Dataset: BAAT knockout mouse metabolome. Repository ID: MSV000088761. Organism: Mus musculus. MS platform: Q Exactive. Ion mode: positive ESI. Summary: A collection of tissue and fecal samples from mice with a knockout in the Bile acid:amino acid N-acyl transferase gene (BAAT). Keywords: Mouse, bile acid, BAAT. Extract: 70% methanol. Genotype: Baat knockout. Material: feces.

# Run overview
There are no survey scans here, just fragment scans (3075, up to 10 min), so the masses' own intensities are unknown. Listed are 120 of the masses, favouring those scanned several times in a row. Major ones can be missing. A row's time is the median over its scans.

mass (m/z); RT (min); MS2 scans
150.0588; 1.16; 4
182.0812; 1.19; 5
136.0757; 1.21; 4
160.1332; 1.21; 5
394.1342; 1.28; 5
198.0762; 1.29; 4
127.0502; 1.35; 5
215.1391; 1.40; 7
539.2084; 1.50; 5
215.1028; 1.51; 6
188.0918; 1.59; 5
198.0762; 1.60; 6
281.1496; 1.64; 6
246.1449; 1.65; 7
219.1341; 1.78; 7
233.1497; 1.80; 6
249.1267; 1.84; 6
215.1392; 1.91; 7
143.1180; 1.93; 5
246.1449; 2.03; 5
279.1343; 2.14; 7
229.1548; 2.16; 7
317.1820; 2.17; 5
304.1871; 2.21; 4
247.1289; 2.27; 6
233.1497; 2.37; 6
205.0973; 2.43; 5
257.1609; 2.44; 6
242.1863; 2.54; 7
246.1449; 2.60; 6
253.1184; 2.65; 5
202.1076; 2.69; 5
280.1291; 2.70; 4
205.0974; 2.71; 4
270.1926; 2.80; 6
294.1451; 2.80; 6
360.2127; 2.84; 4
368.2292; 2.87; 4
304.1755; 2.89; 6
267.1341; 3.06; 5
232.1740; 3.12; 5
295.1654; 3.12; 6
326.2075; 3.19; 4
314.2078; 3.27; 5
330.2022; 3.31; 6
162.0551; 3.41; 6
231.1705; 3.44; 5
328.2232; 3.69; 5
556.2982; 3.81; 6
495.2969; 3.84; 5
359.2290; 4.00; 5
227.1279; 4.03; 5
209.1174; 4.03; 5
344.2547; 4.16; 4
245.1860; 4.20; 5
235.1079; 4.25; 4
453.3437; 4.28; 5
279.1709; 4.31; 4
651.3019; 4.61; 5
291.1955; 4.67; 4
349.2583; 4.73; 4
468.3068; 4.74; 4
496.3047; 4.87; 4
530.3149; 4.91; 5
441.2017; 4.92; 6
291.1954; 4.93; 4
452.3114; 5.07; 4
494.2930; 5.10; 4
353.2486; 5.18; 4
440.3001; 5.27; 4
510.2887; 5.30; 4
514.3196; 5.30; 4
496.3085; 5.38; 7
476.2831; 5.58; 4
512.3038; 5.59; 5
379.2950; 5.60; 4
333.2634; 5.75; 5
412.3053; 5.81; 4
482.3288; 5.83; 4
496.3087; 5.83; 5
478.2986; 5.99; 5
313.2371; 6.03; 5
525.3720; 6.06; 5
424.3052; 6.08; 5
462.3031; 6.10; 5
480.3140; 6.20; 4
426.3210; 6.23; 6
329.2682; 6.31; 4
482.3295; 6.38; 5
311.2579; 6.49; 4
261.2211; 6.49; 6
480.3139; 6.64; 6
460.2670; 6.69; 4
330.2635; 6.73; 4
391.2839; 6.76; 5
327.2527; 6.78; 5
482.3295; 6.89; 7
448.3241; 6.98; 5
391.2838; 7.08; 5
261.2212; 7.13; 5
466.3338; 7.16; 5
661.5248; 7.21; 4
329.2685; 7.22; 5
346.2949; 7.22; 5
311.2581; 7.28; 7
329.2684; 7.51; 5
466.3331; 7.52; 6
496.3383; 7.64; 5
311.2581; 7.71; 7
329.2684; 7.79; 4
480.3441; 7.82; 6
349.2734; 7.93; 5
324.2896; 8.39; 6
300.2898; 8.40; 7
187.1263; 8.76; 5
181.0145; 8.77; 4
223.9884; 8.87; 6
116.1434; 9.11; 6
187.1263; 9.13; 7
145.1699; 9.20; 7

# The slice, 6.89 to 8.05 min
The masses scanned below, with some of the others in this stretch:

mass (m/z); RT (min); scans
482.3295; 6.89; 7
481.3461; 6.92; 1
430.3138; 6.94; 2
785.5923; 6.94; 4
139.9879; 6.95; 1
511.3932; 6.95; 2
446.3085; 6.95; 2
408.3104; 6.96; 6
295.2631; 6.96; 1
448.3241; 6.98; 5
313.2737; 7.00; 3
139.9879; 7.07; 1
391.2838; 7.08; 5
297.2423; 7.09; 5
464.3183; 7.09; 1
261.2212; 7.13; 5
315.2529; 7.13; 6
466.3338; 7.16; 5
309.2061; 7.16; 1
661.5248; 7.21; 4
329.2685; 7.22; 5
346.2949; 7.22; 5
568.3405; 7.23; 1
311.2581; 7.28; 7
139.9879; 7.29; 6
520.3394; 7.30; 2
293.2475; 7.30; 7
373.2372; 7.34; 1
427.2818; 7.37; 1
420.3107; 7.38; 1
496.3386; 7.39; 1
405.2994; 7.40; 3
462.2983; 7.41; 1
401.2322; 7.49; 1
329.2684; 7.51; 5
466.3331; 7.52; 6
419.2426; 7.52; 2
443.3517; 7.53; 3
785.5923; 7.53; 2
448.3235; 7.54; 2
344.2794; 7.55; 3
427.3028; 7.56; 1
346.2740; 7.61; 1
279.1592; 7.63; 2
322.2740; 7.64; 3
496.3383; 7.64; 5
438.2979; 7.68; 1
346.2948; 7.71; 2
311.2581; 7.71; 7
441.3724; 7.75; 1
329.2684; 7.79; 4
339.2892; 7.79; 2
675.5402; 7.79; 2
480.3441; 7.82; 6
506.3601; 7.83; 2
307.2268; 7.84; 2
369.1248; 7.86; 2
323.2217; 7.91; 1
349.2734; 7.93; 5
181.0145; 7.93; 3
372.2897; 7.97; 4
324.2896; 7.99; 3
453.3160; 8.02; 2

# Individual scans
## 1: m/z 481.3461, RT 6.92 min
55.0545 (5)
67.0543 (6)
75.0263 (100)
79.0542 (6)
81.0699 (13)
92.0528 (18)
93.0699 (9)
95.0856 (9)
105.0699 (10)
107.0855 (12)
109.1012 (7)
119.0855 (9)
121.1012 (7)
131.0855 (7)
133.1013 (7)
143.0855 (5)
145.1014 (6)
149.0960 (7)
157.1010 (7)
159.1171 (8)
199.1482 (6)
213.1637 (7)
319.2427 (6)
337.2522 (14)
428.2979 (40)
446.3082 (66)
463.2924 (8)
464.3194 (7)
Fragments: 446.3082 C27H44NO2S+, 428.2979 C27H42NOS+, 92.0528 C3H10NS+, 75.0263 C3H7S+. Ion formula probably C27H49N2O3S+. Estimated probability 0.87.

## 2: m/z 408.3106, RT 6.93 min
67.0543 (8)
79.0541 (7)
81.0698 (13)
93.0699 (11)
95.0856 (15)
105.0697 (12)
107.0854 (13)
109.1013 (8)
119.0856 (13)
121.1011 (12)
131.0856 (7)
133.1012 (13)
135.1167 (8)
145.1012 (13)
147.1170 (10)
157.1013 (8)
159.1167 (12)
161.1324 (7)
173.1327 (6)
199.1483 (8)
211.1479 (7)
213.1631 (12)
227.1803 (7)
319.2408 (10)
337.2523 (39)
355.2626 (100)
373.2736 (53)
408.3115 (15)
Fragment formulas: 373.2736 C24H37O3+, 355.2626 C24H35O2+, 337.2523 C24H33O+, 95.0856 C7H11+. [M+NH4]+ of C24H38O4; a weak lead is 7alpha-hydroxy-3-oxo-5beta-cholan-24-oate, CC(CCC(=O)O)C1CCC2C3C(O)CC4CC(=O)CCC4(C)C3CCC12C or something close to it. Estimated probability 0.66. Likely class: Steroids and steroid derivatives.

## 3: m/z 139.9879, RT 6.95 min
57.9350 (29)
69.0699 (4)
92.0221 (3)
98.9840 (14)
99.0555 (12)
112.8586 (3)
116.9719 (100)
Likely inorganic or metal-containing ion. This scan alone may not settle the call. Estimated probability 0.78.

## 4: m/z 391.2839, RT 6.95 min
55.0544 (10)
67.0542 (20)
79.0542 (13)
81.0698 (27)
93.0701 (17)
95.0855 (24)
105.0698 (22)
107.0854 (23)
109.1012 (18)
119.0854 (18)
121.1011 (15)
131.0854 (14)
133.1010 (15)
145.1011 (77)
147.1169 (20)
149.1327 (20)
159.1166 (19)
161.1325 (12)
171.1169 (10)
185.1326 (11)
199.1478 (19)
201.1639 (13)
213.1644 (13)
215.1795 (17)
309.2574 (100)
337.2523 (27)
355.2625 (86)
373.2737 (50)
Fragment formulas: 355.2625 C24H35O2+, 309.2574 C23H33+. Likely formula C24H38O4 ([M+H]+, ion C24H39O4+). Estimated probability 0.93. Likely class: Steroids and steroid derivatives.

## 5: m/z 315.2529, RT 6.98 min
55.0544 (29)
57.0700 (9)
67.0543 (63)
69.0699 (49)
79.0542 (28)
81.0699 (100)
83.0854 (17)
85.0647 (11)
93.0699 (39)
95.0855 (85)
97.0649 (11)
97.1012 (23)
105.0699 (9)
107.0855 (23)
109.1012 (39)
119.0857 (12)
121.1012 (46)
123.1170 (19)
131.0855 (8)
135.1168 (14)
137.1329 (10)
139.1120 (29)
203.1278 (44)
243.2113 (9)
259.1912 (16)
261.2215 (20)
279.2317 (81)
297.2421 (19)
A weak lead: FA 18:1;O2, C18H34O4, [M+H]+. Estimated probability 0.55.

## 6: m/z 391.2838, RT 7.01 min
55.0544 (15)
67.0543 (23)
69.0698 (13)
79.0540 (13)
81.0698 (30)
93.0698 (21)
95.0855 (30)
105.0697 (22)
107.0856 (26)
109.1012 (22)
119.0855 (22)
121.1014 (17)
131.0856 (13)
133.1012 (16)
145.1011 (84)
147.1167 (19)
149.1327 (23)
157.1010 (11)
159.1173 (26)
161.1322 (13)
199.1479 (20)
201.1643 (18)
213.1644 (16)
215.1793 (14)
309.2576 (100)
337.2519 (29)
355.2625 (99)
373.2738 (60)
Fragments: 373.2738 C24H37O3+, 355.2625 C24H35O2+, 309.2576 C23H33+, 145.1011 C11H13+, 95.0855 C7H11+, 81.0698 C6H9+. Likely formula C24H38O4 ([M+H]+, ion C24H39O4+). Estimated probability 0.93. Likely class: Steroids and steroid derivatives.

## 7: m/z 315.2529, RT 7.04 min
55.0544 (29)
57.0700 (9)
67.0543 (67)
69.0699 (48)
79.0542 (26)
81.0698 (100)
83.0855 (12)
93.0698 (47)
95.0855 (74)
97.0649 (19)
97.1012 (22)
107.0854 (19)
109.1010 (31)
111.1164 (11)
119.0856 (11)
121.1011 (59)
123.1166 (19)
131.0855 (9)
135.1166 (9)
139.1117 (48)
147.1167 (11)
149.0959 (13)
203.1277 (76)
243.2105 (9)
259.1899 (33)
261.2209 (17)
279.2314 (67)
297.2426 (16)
Assigned product ions: 203.1277 C10H19O4+, 81.0698 C6H9+. A weak lead: FA 18:1;O2, C18H34O4, [M+H]+. Estimated probability 0.55.

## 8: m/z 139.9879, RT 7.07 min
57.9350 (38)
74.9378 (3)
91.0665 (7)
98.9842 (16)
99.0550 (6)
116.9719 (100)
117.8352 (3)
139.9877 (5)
Likely inorganic or metal-containing ion. Estimated probability 0.80.

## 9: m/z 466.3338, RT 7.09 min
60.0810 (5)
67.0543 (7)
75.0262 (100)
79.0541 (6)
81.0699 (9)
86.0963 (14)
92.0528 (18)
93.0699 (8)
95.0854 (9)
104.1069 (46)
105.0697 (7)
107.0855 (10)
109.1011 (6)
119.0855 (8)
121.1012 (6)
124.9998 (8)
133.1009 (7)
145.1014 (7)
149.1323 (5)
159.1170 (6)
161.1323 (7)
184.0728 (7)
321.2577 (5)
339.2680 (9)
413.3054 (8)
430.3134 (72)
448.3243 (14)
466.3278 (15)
Peaks explained: 430.3134 C27H44NOS+, 75.0262 C3H7S+. [M+H]+ of C27H47NO3S; a weak lead is CSCCNC(=O)CCC(C)C1CCC2C3CCC4CC(O)CCC4(C)C3CC(O)C12C or something close to it. Estimated probability 0.51. Likely class: Steroids and steroid derivatives.
Possible structures for C27H47NO3S [M+H]+ (probability): CSCCNC(=O)CCC(C)C1CCC2C3CCC4CC(O)CCC4(C)C3CC(O)C12C, p=0.41 | CSCCNC(=O)CCC(C)C1CCC2C3C(O)CC4CC(O)CCC4(C)C3CCC12C, p=0.10 | CSCCNC(=O)CCC(C)C1CCC2C3CC(O)C4CC(O)CCC4(C)C3CCC12C (in silico), p=0.03 | none of these, p=0.46

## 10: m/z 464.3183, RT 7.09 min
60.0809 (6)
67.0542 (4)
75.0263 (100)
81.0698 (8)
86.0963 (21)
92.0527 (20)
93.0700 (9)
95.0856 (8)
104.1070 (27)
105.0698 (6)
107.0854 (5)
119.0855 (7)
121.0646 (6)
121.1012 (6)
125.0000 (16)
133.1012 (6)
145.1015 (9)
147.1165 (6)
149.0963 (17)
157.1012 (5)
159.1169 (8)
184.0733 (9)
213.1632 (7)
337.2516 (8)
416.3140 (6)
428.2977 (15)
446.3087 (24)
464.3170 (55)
Ion formula probably C27H46NO3S+. This scan alone may not settle the call. Estimated probability 0.78.

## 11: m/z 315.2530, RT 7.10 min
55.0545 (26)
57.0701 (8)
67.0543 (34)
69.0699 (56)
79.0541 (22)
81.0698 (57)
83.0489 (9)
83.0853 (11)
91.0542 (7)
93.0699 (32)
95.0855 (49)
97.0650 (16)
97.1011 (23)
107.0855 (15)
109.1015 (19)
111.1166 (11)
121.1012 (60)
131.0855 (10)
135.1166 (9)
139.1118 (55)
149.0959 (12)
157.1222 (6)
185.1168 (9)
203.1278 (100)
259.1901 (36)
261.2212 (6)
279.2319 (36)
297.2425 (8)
Assigned product ions: 203.1278 C10H19O4+, 81.0698 C6H9+. [M+H]+ of C18H34O4, probably Dibutyl sebacate, CCCCOC(=O)CCCCCCCCC(=O)OCCCC. Estimated probability 0.88. Likely class: Fatty Acyls.
Possible structures for C18H34O4 [M+H]+ (probability): Dibutyl sebacate, CCCCOC(=O)CCCCCCCCC(=O)OCCCC, p=0.88 | none of these, p=0.12

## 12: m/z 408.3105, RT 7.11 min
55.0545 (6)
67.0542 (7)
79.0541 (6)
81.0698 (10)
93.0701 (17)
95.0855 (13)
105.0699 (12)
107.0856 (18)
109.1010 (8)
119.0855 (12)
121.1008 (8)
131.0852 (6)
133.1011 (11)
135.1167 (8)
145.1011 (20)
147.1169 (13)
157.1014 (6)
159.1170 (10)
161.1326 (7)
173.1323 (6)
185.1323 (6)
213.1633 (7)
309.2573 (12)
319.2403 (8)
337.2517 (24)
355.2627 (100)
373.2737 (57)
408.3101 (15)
Assigned product ions: 373.2737 C24H37O3+, 355.2627 C24H35O2+. [M+NH4]+ of C24H38O4; a weak lead is 7alpha-hydroxy-3-oxo-5beta-cholan-24-oate, CC(CCC(=O)O)C1CCC2C3C(O)CC4CC(=O)CCC4(C)C3CCC12C or something close to it. Estimated probability 0.66. Likely class: Steroids and steroid derivatives.

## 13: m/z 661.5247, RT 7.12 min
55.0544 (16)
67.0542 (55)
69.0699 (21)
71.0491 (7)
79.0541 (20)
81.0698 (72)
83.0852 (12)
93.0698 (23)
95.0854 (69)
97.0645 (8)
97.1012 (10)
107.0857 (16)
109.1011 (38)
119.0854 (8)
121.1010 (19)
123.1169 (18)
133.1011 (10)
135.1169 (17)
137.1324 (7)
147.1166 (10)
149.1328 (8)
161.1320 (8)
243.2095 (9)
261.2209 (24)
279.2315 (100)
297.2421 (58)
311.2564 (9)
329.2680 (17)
Ion formula probably C37H73O9+. Another ion of the same compound would help confirm this. Estimated probability 0.87.

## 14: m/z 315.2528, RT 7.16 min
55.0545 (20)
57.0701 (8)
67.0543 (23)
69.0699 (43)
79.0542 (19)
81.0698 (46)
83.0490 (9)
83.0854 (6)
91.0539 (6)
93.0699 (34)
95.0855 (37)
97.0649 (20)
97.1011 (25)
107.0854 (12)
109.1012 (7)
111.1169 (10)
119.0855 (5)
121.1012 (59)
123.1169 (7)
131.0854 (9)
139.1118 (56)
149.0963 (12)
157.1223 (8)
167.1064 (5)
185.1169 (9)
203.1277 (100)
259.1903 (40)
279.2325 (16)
Assigned product ions: 259.1903 C14H27O4+, 203.1277 C10H19O4+, 139.1118 C9H15O+, 95.0855 C7H11+, 81.0698 C6H9+, 69.0699 C5H9+. [M+H]+ of C18H34O4, probably Dibutyl sebacate, CCCCOC(=O)CCCCCCCCC(=O)OCCCC. Estimated probability 0.86. Likely class: Fatty Acyls.
Possible structures for C18H34O4 [M+H]+ (probability): Dibutyl sebacate, CCCCOC(=O)CCCCCCCCC(=O)OCCCC, p=0.86 | none of these, p=0.14

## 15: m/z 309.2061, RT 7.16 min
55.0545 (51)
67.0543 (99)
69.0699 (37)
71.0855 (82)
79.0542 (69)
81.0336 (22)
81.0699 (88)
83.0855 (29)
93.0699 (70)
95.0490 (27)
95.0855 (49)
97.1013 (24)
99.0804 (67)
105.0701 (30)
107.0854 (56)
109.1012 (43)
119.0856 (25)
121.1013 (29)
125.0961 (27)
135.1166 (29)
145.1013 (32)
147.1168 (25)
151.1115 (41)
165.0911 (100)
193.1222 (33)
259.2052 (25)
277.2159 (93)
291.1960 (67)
Fragments: 165.0911 C10H13O2+, 67.0543 C5H7+. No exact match. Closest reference: FA 18:3;O ([M+H]+ 295.2268), shifted by +13.9793 (+O -H2). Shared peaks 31, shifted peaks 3. So [M+H]+ of C18H28O4. Most simply CH2 oxidized to a carbonyl, position undetermined. The formula is firmer than the structure.

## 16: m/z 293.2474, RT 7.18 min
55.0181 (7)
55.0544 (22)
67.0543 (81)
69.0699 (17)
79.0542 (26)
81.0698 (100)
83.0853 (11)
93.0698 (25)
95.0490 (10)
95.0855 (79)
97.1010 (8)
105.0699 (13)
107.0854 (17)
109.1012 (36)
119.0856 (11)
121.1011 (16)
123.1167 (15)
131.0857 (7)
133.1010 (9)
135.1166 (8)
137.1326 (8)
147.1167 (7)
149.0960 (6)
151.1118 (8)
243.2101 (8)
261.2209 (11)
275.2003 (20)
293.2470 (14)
Fragment formulas: 109.1012 C8H13+, 95.0855 C7H11+, 81.0698 C6H9+, 67.0543 C5H7+. A weak lead: FA 18:3 methyl ester, C19H32O2, [M+H]+. Estimated probability 0.58.

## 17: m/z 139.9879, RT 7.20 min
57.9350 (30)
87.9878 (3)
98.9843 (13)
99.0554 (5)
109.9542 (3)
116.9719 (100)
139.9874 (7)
Likely inorganic or metal-containing ion. This scan alone may not settle the call. Estimated probability 0.78.

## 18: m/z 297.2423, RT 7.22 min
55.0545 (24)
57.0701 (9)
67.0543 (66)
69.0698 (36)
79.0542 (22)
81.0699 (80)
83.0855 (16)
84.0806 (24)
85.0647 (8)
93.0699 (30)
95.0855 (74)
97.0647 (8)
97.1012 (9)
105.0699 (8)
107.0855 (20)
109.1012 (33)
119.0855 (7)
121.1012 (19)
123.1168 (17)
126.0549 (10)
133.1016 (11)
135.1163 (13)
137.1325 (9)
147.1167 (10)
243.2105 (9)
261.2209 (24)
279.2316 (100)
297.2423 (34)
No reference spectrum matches. No confident formula. Precursor loses H2O to 279.2316, 2 H2O to 261.2209. By mass alone: 109.1012 C8H13+, 95.0855 C7H11+, 81.0699 C6H9+, 69.0698 C5H9+, 67.0543 C5H7+.

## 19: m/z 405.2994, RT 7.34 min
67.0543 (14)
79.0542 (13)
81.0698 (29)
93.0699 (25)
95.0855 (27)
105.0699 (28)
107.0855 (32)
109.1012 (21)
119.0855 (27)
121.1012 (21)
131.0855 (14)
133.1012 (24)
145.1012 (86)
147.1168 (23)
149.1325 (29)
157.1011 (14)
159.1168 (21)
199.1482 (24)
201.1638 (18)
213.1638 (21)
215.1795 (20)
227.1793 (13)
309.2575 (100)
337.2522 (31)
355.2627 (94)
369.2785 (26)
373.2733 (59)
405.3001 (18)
Assigned ions: 373.2733 C24H37O3+, 355.2627 C24H35O2+, 309.2575 C23H33+, 145.1012 C11H13+. methyl (3alpha)-3-hydroxy-12-oxocholan-24-oate, C25H40O4, [M+H]+, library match (level 2). SMILES COC(=O)CCC(C)C1CCC2C3CCC4CC(O)CCC4(C)C3CC(=O)C12C. Class: Steroids and steroid derivatives.

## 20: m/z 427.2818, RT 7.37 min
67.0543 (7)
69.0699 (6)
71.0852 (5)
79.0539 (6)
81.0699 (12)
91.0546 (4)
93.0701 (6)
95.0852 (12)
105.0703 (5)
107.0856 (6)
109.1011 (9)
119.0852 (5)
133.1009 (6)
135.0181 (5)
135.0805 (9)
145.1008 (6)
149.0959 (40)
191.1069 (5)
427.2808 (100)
Appears at about the same time as scan 19, and the two masses fit one molecule, C25H40O4, as [M+H]+ there and [M+Na]+ here. [M+Na]+ of C25H40O4; probably methyl (3alpha)-3-hydroxy-12-oxocholan-24-oate, COC(=O)CCC(C)C1CCC2C3CCC4CC(O)CCC4(C)C3CC(=O)C12C or a near isomer. Estimated probability 0.73. Likely class: Steroids and steroid derivatives. Another ion of the same compound would help confirm this.

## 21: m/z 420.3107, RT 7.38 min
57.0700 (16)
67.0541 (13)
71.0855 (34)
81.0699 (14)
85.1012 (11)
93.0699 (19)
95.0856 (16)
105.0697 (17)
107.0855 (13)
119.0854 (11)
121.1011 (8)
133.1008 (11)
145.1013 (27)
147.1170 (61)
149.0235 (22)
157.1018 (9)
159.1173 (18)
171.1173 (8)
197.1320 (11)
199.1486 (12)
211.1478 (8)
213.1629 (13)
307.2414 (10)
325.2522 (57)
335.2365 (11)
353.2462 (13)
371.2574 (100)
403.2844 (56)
Fragment formulas: 403.2844 C25H39O4+, 371.2574 C24H35O3+, 325.2522 C23H33O+, 147.1170 C11H15+, 145.1013 C11H13+, 71.0855 C5H11+. Ion formula C25H42NO4+; adduct and structure open. Estimated probability 1.00. Likely class: Steroids and steroid derivatives.

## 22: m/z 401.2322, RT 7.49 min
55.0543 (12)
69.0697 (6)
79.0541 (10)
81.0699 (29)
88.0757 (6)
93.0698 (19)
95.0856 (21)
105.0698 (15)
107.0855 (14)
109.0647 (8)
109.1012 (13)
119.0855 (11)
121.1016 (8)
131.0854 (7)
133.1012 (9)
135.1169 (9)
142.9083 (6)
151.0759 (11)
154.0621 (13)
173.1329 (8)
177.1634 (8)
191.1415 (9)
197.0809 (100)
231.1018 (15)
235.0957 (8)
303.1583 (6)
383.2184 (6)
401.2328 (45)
Fragments: 231.1018 C14H15O3+, 197.0809 C10H13O4+, 105.0698 C8H9+, 95.0856 C7H11+, 93.0698 C7H9+, 81.0699 C6H9+. Ion formula C24H33O5+; adduct and structure open. Estimated probability 0.99.

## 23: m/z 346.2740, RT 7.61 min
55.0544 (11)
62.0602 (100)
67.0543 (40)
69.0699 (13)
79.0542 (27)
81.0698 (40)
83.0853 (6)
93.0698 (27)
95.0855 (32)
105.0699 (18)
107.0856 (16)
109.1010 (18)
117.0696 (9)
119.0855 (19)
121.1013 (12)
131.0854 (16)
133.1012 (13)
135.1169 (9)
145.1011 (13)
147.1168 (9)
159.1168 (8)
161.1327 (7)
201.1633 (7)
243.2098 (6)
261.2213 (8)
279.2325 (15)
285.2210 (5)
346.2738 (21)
Fragment formulas: 81.0698 C6H9+, 62.0602 C2H8NO+. [M+H]+ of NAE 20:5, C22H35NO2 (rule-based lipid annotation).

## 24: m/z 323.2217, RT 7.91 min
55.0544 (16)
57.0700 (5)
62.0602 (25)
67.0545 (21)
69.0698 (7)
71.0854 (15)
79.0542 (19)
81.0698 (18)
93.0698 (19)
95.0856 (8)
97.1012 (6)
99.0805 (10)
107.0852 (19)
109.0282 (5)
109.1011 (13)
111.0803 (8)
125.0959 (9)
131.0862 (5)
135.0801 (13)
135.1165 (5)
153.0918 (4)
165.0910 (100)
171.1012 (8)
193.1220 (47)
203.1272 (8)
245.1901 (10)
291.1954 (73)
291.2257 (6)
Fragments: 291.1954 C18H27O3+, 193.1220 C12H17O2+, 165.0910 C10H13O2+. Ion formula C19H31O4+; adduct and structure open. Estimated probability 0.98. Likely class: Fatty Acyls.

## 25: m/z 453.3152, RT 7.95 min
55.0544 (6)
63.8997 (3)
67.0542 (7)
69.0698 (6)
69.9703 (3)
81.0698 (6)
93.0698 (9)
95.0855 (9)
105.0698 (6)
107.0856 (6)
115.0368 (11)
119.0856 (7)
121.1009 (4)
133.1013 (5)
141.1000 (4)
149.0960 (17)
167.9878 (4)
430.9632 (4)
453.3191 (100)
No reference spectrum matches. No confident formula. By mass alone: 149.0960 C10H13O+, 119.0856 C9H11+, 95.0855 C7H11+, 93.0698 C7H9+, 67.0542 C5H7+.

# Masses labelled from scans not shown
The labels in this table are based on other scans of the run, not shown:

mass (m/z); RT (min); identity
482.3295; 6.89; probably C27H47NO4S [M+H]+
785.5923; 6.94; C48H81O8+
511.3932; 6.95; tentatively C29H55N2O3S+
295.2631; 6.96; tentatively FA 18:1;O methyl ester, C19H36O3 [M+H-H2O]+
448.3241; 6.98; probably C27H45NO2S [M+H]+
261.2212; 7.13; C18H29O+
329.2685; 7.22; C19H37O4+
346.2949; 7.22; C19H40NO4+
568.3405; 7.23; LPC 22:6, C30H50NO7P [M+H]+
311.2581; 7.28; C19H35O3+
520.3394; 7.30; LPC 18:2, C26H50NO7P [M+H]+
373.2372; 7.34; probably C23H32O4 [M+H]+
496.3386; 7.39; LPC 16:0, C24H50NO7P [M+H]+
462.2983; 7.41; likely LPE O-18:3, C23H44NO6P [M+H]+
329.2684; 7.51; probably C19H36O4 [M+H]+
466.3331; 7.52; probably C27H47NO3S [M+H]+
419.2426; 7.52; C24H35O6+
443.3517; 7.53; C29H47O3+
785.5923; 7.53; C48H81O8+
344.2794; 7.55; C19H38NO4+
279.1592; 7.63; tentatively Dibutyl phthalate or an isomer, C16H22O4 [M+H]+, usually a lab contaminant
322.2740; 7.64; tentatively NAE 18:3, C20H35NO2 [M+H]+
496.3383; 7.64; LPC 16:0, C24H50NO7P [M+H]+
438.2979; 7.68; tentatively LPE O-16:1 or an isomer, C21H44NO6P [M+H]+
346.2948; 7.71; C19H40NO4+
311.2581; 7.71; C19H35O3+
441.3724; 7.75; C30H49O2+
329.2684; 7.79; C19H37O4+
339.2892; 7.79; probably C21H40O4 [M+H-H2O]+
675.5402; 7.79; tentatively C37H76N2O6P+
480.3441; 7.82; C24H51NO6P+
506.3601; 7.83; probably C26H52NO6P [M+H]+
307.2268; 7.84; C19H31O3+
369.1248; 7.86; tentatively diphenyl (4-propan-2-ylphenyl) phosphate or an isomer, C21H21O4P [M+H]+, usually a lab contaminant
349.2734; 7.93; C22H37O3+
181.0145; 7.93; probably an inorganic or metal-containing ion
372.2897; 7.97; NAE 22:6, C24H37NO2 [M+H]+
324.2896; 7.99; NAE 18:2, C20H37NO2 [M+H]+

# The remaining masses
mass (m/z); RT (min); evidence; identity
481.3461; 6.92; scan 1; tentatively C27H49N2O3S+
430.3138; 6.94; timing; probably [M+H-H2O]+ of the molecule that gives 448.3241 (C27H45NO2S)
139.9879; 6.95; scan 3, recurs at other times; probably an inorganic or metal-containing ion (perhaps background, or a peak's tail)
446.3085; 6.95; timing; probably [M+H-2H2O]+ of the molecule that gives 482.3295 (C27H47NO4S)
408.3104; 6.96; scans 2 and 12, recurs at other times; tentatively 7alpha-hydroxy-3-oxo-5beta-cholan-24-oate or an isomer, C24H38O4 [M+NH4]+ (perhaps background, or a peak's tail)
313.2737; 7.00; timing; probably [M+H]+ of the molecule that gives 295.2631 (tentatively FA 18:1;O methyl ester)
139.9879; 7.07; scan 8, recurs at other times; probably an inorganic or metal-containing ion (perhaps background, or a peak's tail)
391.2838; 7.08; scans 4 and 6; probably C24H38O4 [M+H]+
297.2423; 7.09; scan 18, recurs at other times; unassigned (perhaps background, or a peak's tail)
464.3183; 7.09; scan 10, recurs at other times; tentatively C27H46NO3S+ (perhaps background, or a peak's tail)
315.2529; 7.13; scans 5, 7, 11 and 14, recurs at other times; likely Dibutyl sebacate, C18H34O4 [M+H]+, usually a lab contaminant (perhaps background, or a peak's tail)
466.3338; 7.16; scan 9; tentatively CSCCNC(=O)CCC(C)C1CCC2C3CCC4CC(O)CCC4(C)C3CC(O)C12C or an isomer, C27H47NO3S [M+H]+
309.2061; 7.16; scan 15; probably C18H28O4 [M+H]+
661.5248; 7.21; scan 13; tentatively C37H73O9+
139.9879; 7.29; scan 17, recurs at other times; probably an inorganic or metal-containing ion (perhaps background, or a peak's tail)
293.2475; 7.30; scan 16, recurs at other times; tentatively FA 18:3 methyl ester, C19H32O2 [M+H]+ (perhaps background, or a peak's tail)
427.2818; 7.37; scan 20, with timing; probably [M+Na]+ of the molecule that gives 405.2994 (C25H40O4)
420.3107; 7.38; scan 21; C25H42NO4+
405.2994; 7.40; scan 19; putatively methyl (3alpha)-3-hydroxy-12-oxocholan-24-oate, C25H40O4 [M+H]+
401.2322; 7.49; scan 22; C24H33O5+
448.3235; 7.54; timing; probably [M+H-H2O]+ of the molecule that gives 466.3331 (C27H47NO3S)
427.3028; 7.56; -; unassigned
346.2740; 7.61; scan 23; NAE 20:5, C22H35NO2 [M+H]+
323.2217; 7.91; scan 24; C19H31O4+
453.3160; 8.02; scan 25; unassigned

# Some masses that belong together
- At 6.89 min, 2 masses probably come from one molecule, C27H47NO4S: 482.3295 [M+H]+ and 446.3085 [M+H-2H2O]+.
- At 6.96 min, 2 masses probably come from one molecule, tentatively FA 18:1;O methyl ester (C19H36O3): 295.2631 [M+H-H2O]+ and 313.2737 [M+H]+.
- At 6.98 min, 2 masses probably come from one molecule, C27H45NO2S: 448.3241 [M+H]+ and 430.3138 [M+H-H2O]+.
- At 7.40 min, 2 masses probably come from one molecule, putatively methyl (3alpha)-3-hydroxy-12-oxocholan-24-oate (C25H40O4): 405.2994 [M+H]+ and 427.2818 [M+Na]+.
- At 7.52 min, 2 masses probably come from one molecule, C27H47NO3S: 466.3331 [M+H]+ and 448.3235 [M+H-H2O]+.